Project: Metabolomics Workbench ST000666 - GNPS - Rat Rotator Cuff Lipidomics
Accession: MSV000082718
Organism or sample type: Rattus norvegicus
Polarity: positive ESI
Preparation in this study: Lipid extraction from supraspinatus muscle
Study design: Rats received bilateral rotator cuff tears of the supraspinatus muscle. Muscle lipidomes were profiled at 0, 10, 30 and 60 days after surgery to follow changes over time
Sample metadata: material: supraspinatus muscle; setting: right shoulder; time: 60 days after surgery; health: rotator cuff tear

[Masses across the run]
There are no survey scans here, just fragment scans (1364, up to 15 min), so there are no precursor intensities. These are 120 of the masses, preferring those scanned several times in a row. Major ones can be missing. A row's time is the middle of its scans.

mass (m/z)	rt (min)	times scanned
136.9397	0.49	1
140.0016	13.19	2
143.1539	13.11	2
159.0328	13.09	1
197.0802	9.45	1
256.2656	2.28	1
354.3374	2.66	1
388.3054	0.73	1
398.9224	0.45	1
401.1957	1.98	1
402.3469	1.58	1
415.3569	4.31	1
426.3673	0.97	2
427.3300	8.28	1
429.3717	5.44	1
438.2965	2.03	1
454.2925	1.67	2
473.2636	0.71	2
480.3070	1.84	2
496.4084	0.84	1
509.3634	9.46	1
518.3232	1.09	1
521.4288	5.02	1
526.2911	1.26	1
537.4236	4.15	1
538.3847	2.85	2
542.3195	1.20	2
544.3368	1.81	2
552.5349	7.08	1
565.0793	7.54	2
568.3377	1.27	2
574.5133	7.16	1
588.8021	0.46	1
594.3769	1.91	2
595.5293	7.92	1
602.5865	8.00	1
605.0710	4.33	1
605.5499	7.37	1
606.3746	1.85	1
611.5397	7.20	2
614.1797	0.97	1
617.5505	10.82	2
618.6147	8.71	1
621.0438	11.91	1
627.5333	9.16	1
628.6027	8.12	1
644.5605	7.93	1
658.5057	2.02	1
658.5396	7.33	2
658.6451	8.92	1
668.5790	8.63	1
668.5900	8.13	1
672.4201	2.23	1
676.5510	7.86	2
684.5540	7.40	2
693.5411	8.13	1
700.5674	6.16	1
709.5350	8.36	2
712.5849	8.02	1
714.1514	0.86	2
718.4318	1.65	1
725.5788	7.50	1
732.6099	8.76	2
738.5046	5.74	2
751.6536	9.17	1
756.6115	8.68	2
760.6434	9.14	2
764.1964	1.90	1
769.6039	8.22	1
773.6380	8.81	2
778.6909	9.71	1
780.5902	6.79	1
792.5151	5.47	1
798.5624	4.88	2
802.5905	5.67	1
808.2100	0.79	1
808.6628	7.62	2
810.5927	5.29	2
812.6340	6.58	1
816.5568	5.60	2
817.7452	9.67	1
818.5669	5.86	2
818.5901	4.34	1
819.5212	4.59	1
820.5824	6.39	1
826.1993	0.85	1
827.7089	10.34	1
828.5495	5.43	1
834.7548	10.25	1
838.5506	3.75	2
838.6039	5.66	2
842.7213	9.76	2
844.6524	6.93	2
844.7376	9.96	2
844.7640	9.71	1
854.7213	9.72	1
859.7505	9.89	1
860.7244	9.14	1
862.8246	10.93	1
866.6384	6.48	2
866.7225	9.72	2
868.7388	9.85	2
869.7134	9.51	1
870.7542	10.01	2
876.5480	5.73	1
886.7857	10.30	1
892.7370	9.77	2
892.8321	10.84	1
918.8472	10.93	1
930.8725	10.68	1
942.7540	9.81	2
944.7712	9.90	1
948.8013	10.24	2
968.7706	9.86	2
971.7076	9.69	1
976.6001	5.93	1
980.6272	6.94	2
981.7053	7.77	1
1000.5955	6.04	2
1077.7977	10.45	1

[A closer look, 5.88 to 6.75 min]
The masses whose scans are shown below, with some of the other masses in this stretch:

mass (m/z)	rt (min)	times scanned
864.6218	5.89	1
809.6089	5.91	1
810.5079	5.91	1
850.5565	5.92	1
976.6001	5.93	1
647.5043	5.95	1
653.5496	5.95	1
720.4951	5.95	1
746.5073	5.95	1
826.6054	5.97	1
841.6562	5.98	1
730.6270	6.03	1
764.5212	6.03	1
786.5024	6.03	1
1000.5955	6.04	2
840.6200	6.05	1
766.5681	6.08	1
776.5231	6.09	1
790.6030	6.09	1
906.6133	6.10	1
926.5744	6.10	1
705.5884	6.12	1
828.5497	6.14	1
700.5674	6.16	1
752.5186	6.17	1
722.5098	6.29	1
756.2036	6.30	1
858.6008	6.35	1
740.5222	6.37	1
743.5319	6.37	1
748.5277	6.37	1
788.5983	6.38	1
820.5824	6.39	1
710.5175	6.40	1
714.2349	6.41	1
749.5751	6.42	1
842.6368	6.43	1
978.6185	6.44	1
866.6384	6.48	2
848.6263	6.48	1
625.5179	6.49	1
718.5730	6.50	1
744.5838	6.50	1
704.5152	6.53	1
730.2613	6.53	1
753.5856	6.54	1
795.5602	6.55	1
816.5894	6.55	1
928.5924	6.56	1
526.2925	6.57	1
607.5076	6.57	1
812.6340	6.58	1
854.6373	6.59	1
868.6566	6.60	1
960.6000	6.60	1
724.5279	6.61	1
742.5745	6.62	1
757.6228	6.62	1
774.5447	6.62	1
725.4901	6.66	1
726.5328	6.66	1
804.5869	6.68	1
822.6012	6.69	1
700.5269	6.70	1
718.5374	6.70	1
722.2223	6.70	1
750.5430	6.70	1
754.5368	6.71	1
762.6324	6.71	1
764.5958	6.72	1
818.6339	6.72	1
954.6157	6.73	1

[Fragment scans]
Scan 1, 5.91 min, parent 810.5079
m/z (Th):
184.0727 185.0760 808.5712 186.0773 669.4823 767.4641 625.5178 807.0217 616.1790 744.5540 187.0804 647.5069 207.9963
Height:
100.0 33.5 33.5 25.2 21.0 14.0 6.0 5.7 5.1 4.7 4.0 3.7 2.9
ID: Tentative composition C45H74NNaO8P+. (p = 0.67). Likely class: Glycerophospholipids.
Assigned peaks: 767.4641 C43H69NaO8P+ loss of C2H5N

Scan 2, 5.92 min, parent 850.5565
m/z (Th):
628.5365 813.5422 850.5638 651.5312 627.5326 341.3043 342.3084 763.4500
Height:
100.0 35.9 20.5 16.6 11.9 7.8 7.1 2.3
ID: Ion formula C47H81NO10P+; adduct and structure open. (p = 0.90). Likely class: Glycerophospholipids. This scan alone may not settle the call.
Assigned peaks: 341.3043 C21H41O3+; 627.5326 C41H71O4+; 850.5638 C47H81NO10P+ (precursor)

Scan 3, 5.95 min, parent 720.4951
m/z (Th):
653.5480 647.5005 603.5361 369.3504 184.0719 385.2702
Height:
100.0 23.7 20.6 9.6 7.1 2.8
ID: Tentative composition C41H71NO7P+. Some main peaks are unassigned, so the spectrum may be mixed.

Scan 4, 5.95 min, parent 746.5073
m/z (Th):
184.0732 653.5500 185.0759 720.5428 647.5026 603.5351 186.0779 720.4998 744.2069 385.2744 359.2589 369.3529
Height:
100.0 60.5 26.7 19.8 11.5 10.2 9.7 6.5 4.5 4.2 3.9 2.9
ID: Tentative composition C43H73NO7P+. (p = 0.77). Likely class: Glycerophospholipids.
Assigned peaks: 184.0732 C5H15NO4P+; 385.2744 C25H37O3+; 603.5351 C39H71O4+; 647.5026 C43H67O4+; 653.5500 C43H73O4+ loss of NO3P; 720.4998 C41H71NO7P+ loss of C2H2

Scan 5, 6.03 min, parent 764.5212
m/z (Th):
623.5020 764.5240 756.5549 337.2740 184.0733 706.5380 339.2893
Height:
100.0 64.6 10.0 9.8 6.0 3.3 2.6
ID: Ion formula C43H75NO8P+; adduct and structure open. (p = 0.99). Likely class: Glycerophospholipids.
Assigned peaks: 184.0733 C5H15NO4P+; 337.2740 C21H37O3+; 623.5020 C41H67O4+; 764.5240 C43H75NO8P+ (precursor)

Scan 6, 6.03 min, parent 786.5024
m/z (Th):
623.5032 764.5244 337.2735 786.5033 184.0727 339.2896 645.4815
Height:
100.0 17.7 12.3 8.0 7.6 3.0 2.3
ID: A weak lead: PE 38:6, C43H74NO8P, [M+Na]+. Another ion of the same compound would help confirm this. (p = 0.57).
Assigned peaks: 337.2735 C21H37O3+; 786.5033 C43H74NNaO8P+ (precursor)

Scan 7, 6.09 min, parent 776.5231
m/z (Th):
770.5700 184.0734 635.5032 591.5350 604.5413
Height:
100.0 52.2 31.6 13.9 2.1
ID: Tentative composition C44H75NO8P+.

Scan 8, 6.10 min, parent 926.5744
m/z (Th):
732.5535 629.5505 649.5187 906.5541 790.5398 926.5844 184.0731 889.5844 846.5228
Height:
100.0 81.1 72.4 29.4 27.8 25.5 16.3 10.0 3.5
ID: Tentative composition C49H85NO13P+. (p = 0.72).
Assigned peaks: 184.0731 C5H15NO4P+; 629.5505 C41H73O4+; 926.5844 C49H85NO13P+ (precursor)

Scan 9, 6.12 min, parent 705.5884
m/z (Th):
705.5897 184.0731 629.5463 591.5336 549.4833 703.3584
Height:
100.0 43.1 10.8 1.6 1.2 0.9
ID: Fragments are those of a sphingomyelin. Mass fits SM 34:0;O2, C39H81N2O6P, as [M+H]+. Only the total of carbons and double bonds is known.
Assigned peaks: 184.0731 C5H15NO4P+; 705.5897 C39H82N2O6P+ (precursor)

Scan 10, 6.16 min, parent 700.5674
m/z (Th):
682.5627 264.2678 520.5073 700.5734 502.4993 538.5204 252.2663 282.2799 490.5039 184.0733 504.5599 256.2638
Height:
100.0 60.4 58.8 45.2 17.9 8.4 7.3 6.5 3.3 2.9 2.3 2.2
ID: Level 3: HexCer 18:1;O2/16:0 | C40H77NO8 | [M+H]+.
Assigned peaks: 264.2678 C18H34N+; 282.2799 C18H36NO+; 502.4993 C34H64NO+; 520.5073 C34H66NO2+; 538.5204 C34H68NO3+; 682.5627 C40H76NO7+ loss of H2O; 700.5734 C40H78NO8+ (precursor)

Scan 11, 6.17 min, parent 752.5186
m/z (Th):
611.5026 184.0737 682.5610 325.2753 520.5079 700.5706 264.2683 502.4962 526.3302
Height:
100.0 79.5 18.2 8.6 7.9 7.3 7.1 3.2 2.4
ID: Ion formula C42H75NO8P+; adduct and structure open. (p = 0.97). Likely class: Glycerophospholipids.
Assigned peaks: 184.0737 C5H15NO4P+; 264.2683 C18H34N+; 520.5079 C34H66NO2+; 611.5026 C40H67O4+

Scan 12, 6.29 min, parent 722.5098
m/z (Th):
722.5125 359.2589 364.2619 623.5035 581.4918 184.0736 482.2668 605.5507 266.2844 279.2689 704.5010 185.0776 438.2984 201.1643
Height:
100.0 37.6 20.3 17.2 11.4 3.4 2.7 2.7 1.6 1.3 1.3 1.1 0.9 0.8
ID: Ion formula C41H73NO7P+; adduct and structure open. (p = 1.00). Likely class: Glycerophospholipids.
Assigned peaks: 184.0736 C5H15NO4P+; 266.2844 C18H36N+; 359.2589 C23H35O3+; 482.2668 C25H41NO6P+; 581.4918 C39H65O3+; 605.5507 C39H73O4+; 623.5035 C41H67O4+; 722.5125 C41H73NO7P+ (precursor)

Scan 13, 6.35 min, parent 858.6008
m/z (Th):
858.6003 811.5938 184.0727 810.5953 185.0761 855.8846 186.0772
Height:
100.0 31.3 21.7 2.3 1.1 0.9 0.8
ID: [M+H]+ of PC 42:8, C50H84NO8P (rule-based lipid annotation).
Assigned peaks: 184.0727 C5H15NO4P+; 858.6003 C50H85NO8P+ (precursor)

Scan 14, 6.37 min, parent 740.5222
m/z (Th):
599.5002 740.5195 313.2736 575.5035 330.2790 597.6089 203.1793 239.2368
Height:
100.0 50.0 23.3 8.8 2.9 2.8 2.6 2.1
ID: Level 3: PE 36:4 | C41H74NO8P | [M+H]+. Only the total of carbons and double bonds is known.
Assigned peaks: 313.2736 C19H37O3+; 575.5035 C37H67O4+; 599.5002 C39H67O4+; 740.5195 C41H75NO8P+ (precursor)

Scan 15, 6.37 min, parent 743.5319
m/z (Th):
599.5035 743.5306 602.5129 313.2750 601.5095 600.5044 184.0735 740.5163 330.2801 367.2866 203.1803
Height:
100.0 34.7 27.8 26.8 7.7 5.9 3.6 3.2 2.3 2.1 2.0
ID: Candidate ion formulas, none certain: C40H76N2O8P+ 0.20. Neutral losses: C2H8NO4P to 602.5129.

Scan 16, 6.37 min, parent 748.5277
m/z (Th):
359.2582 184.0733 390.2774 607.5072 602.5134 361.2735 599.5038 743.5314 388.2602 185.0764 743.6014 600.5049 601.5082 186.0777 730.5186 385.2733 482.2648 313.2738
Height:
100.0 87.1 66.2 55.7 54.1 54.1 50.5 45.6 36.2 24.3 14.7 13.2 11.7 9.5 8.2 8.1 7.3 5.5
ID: Ion formula C43H75NO7P+; adduct and structure open. (p = 1.00). Likely class: Glycerophospholipids.
Assigned peaks: 184.0733 C5H15NO4P+; 313.2738 C19H37O3+; 359.2582 C23H35O3+; 361.2735 C23H37O3+; 388.2602 C20H39NO4P+; 482.2648 C25H41NO6P+; 599.5038 C39H67O4+; 602.5134 C38H68NO4+; 607.5072 C41H67O3+; 730.5186 C43H73NO6P+ loss of H2O

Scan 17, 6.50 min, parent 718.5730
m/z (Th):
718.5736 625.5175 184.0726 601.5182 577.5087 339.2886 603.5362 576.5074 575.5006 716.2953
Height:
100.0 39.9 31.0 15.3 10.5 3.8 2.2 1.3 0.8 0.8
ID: [M+H]+ of PC O-32:1, C40H80NO7P (rule-based lipid annotation). Sum composition; the individual chains are not resolved.
Assigned peaks: 184.0726 C5H15NO4P+; 339.2886 C21H39O3+; 601.5182 C39H69O4+; 603.5362 C39H71O4+; 625.5175 C34H74O7P+ loss of C6H7N; 718.5736 C40H81NO7P+ (precursor)

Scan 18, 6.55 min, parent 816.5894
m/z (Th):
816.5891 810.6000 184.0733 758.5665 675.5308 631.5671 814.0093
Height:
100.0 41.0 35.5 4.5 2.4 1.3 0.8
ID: [M+H]+ of PC O-40:8, C48H82NO7P (rule-based lipid annotation). Only the total of carbons and double bonds is known.
Assigned peaks: 184.0733 C5H15NO4P+; 816.5891 C48H83NO7P+ (precursor)

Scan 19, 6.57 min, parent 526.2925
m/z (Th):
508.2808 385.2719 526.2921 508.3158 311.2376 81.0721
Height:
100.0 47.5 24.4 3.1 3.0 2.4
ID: lysophosphatidylethanolamine; LPE 22:6; C27H44NO7P; [M+H]+.
Assigned peaks: 508.2808 C27H43NO6P+ loss of H2O; 526.2921 C27H45NO7P+ (precursor)

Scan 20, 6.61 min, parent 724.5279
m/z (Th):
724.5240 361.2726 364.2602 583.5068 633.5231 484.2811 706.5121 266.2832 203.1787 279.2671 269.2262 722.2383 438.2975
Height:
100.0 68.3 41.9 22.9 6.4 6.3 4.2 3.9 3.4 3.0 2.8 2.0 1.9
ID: Ion formula C41H75NO7P+; adduct and structure open. (p = 1.00). Likely class: Glycerophospholipids.
Assigned peaks: 203.1787 C15H23+; 266.2832 C18H36N+; 269.2262 C20H29+; 279.2671 C19H35O+; 361.2726 C23H37O3+; 364.2602 C18H39NO4P+; 484.2811 C25H43NO6P+; 583.5068 C39H67O3+; 706.5121 C41H73NO6P+ loss of H2O; 724.5240 C41H75NO7P+ (precursor)

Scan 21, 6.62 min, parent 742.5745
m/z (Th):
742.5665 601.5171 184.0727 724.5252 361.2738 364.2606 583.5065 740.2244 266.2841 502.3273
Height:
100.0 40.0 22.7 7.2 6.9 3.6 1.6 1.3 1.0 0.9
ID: [M+H]+ of PC O-34:3, C42H80NO7P (rule-based lipid annotation). Only the total of carbons and double bonds is known.
Assigned peaks: 184.0727 C5H15NO4P+; 361.2738 C23H37O3+; 364.2606 C18H39NO4P+; 583.5065 C39H67O3+; 601.5171 C39H69O4+; 742.5665 C42H81NO7P+ (precursor)

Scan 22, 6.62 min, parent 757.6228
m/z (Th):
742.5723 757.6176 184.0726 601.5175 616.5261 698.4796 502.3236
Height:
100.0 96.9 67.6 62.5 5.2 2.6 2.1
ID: Level 3: SM 38:2;O2 | C43H85N2O6P | [M+H]+.
Assigned peaks: 184.0726 C5H15NO4P+; 757.6176 C43H86N2O6P+ (precursor)

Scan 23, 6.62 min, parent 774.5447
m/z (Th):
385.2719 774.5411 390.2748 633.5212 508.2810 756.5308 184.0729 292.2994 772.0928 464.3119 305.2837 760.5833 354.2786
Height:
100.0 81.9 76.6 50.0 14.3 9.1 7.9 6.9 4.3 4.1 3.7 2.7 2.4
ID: Ion formula C45H77NO7P+; adduct and structure open. (p = 1.00). Likely class: Glycerophospholipids.
Assigned peaks: 184.0729 C5H15NO4P+; 292.2994 C20H38N+; 390.2748 C20H41NO4P+; 464.3119 C23H47NO6P+; 508.2810 C27H43NO6P+; 756.5308 C45H75NO6P+ loss of H2O; 774.5411 C45H77NO7P+ (precursor)

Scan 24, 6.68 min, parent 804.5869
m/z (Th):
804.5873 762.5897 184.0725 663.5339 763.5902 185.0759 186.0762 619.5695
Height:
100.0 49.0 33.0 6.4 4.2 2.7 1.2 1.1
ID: Tentative composition C47H83NO7P+. This scan alone may not settle the call. (p = 0.79).
Assigned peaks: 184.0725 C5H15NO4P+; 762.5897 C46H83O6P+•; 804.5873 C47H83NO7P+ (precursor)

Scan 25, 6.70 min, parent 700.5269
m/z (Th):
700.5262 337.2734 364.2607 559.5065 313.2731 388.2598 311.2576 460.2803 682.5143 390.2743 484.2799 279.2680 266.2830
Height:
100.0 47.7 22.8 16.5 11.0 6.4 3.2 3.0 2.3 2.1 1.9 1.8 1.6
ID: Ion formula C39H75NO7P+; adduct and structure open. (p = 1.00). Likely class: Glycerophospholipids.
Assigned peaks: 311.2576 C19H35O3+; 313.2731 C19H37O3+; 337.2734 C21H37O3+; 364.2607 C18H39NO4P+; 388.2598 C20H39NO4P+; 390.2743 C20H41NO4P+; 460.2803 C23H43NO6P+; 559.5065 C37H67O3+; 682.5143 C39H73NO6P+ loss of H2O; 700.5262 C39H75NO7P+ (precursor)

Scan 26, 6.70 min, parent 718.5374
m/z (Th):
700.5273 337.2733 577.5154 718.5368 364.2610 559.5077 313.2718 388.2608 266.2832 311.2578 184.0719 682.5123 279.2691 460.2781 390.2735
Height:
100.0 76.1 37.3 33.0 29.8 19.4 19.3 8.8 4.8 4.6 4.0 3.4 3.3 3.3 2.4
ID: phosphatidylethanolamine; PE 34:1; C39H76NO8P; [M+H]+.
Assigned peaks: 266.2832 C18H36N+; 311.2578 C19H35O3+; 313.2718 C19H37O3+; 337.2733 C21H37O3+; 559.5077 C37H67O3+; 577.5154 C37H69O4+; 700.5273 C39H75NO7P+ loss of H2O; 718.5368 C39H77NO8P+ (precursor)

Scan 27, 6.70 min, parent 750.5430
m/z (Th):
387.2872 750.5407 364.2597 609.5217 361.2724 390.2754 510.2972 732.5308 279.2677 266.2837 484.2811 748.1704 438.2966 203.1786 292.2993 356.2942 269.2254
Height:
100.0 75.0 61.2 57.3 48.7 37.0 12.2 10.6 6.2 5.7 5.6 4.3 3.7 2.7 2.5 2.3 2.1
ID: Likely formula C43H76NO7P ([M+H]+, ion C43H77NO7P+). (p = 0.99). Likely class: Glycerophospholipids.
Assigned peaks: 266.2837 C18H36N+; 279.2677 C19H35O+; 361.2724 C23H37O3+; 364.2597 C18H39NO4P+; 387.2872 C25H39O3+; 390.2754 C20H41NO4P+; 484.2811 C25H43NO6P+; 510.2972 C27H45NO6P+; 732.5308 C43H75NO6P+ loss of H2O; 750.5407 C43H77NO7P+ (precursor)

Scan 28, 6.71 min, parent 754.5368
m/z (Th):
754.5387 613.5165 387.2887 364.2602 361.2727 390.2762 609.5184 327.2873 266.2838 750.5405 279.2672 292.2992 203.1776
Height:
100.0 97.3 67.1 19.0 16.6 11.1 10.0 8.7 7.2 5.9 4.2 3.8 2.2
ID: phosphatidylethanolamine; PE 37:4; C42H76NO8P; [M+H]+. Sum composition; the individual chains are not resolved.
Assigned peaks: 266.2838 C18H36N+; 279.2672 C19H35O+; 327.2873 C20H39O3+; 361.2727 C23H37O3+; 364.2602 C18H39NO4P+; 387.2887 C25H39O3+; 390.2762 C20H41NO4P+; 613.5165 C40H69O4+; 754.5387 C42H77NO8P+ (precursor)

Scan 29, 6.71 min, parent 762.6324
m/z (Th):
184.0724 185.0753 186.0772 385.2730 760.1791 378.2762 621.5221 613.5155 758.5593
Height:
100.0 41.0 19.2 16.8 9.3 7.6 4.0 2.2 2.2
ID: Lipid: PC O-35:0 (C43H88NO7P, [M+H]+).
Assigned peaks: 184.0724 C5H15NO4P+; 378.2762 C19H41NO4P+; 621.5221 C35H74O6P+

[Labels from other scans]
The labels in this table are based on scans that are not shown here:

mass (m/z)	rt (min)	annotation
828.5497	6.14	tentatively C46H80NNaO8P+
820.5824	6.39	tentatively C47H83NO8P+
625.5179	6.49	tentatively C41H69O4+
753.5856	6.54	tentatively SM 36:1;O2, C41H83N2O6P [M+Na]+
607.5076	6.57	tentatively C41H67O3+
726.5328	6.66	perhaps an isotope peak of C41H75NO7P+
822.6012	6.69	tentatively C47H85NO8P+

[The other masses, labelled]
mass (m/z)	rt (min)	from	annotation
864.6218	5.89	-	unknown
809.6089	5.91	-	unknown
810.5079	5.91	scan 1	tentatively C45H74NNaO8P+
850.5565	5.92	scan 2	probably C47H81NO10P+
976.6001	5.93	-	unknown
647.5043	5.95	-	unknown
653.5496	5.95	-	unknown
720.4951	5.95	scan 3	tentatively C41H71NO7P+ (the spectrum may be mixed)
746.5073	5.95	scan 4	tentatively C43H73NO7P+
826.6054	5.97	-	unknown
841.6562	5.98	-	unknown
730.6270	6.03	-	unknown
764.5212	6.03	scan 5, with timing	probably [M+H]+ of the molecule that gives 786.5024 (tentatively PE 38:6)
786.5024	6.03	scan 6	tentatively PE 38:6, C43H74NO8P [M+Na]+
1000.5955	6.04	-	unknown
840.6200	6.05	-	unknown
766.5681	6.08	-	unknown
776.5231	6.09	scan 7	tentatively C44H75NO8P+
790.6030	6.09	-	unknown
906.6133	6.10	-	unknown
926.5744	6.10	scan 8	tentatively C49H85NO13P+
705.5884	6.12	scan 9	SM 34:0;O2, C39H81N2O6P [M+H]+
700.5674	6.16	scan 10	HexCer 18:1;O2/16:0, C40H77NO8 [M+H]+
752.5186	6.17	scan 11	C42H75NO8P+
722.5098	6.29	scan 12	C41H73NO7P+
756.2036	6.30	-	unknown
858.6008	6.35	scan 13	PC 42:8, C50H84NO8P [M+H]+
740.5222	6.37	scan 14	PE 36:4, C41H74NO8P [M+H]+
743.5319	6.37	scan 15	unknown
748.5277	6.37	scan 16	C43H75NO7P+
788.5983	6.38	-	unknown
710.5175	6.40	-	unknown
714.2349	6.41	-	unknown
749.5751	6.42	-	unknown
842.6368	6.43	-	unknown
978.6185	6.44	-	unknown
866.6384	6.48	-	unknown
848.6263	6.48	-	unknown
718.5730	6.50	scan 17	PC O-32:1, C40H80NO7P [M+H]+
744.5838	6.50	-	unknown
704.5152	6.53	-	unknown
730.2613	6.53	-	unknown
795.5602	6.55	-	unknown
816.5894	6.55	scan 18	PC O-40:8, C48H82NO7P [M+H]+
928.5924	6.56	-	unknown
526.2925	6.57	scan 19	LPE 22:6, C27H44NO7P [M+H]+
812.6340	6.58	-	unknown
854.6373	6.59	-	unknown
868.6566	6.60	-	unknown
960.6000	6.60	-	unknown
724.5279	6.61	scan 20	C41H75NO7P+
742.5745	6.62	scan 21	PC O-34:3, C42H80NO7P [M+H]+
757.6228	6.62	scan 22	SM 38:2;O2, C43H85N2O6P [M+H]+
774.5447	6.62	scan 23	C45H77NO7P+
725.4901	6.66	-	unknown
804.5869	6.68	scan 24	tentatively C47H83NO7P+
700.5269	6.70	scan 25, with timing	probably [M+H-H2O]+ of the molecule that gives 718.5374 (PE 34:1)
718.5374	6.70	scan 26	PE 34:1, C39H76NO8P [M+H]+
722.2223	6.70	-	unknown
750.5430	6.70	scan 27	probably C43H76NO7P [M+H]+
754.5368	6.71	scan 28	PE 37:4, C42H76NO8P [M+H]+
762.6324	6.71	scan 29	PC O-35:0, C43H88NO7P [M+H]+
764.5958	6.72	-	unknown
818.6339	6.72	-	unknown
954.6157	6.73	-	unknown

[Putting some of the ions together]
- At 6.03 min, 2 masses probably come from one molecule, tentatively PE 38:6 (C43H74NO8P): 786.5024 [M+Na]+ and 764.5212 [M+H]+.
- At 6.70 min, 2 masses probably come from one molecule, PE 34:1 (C39H76NO8P): 718.5374 [M+H]+ and 700.5269 [M+H-H2O]+.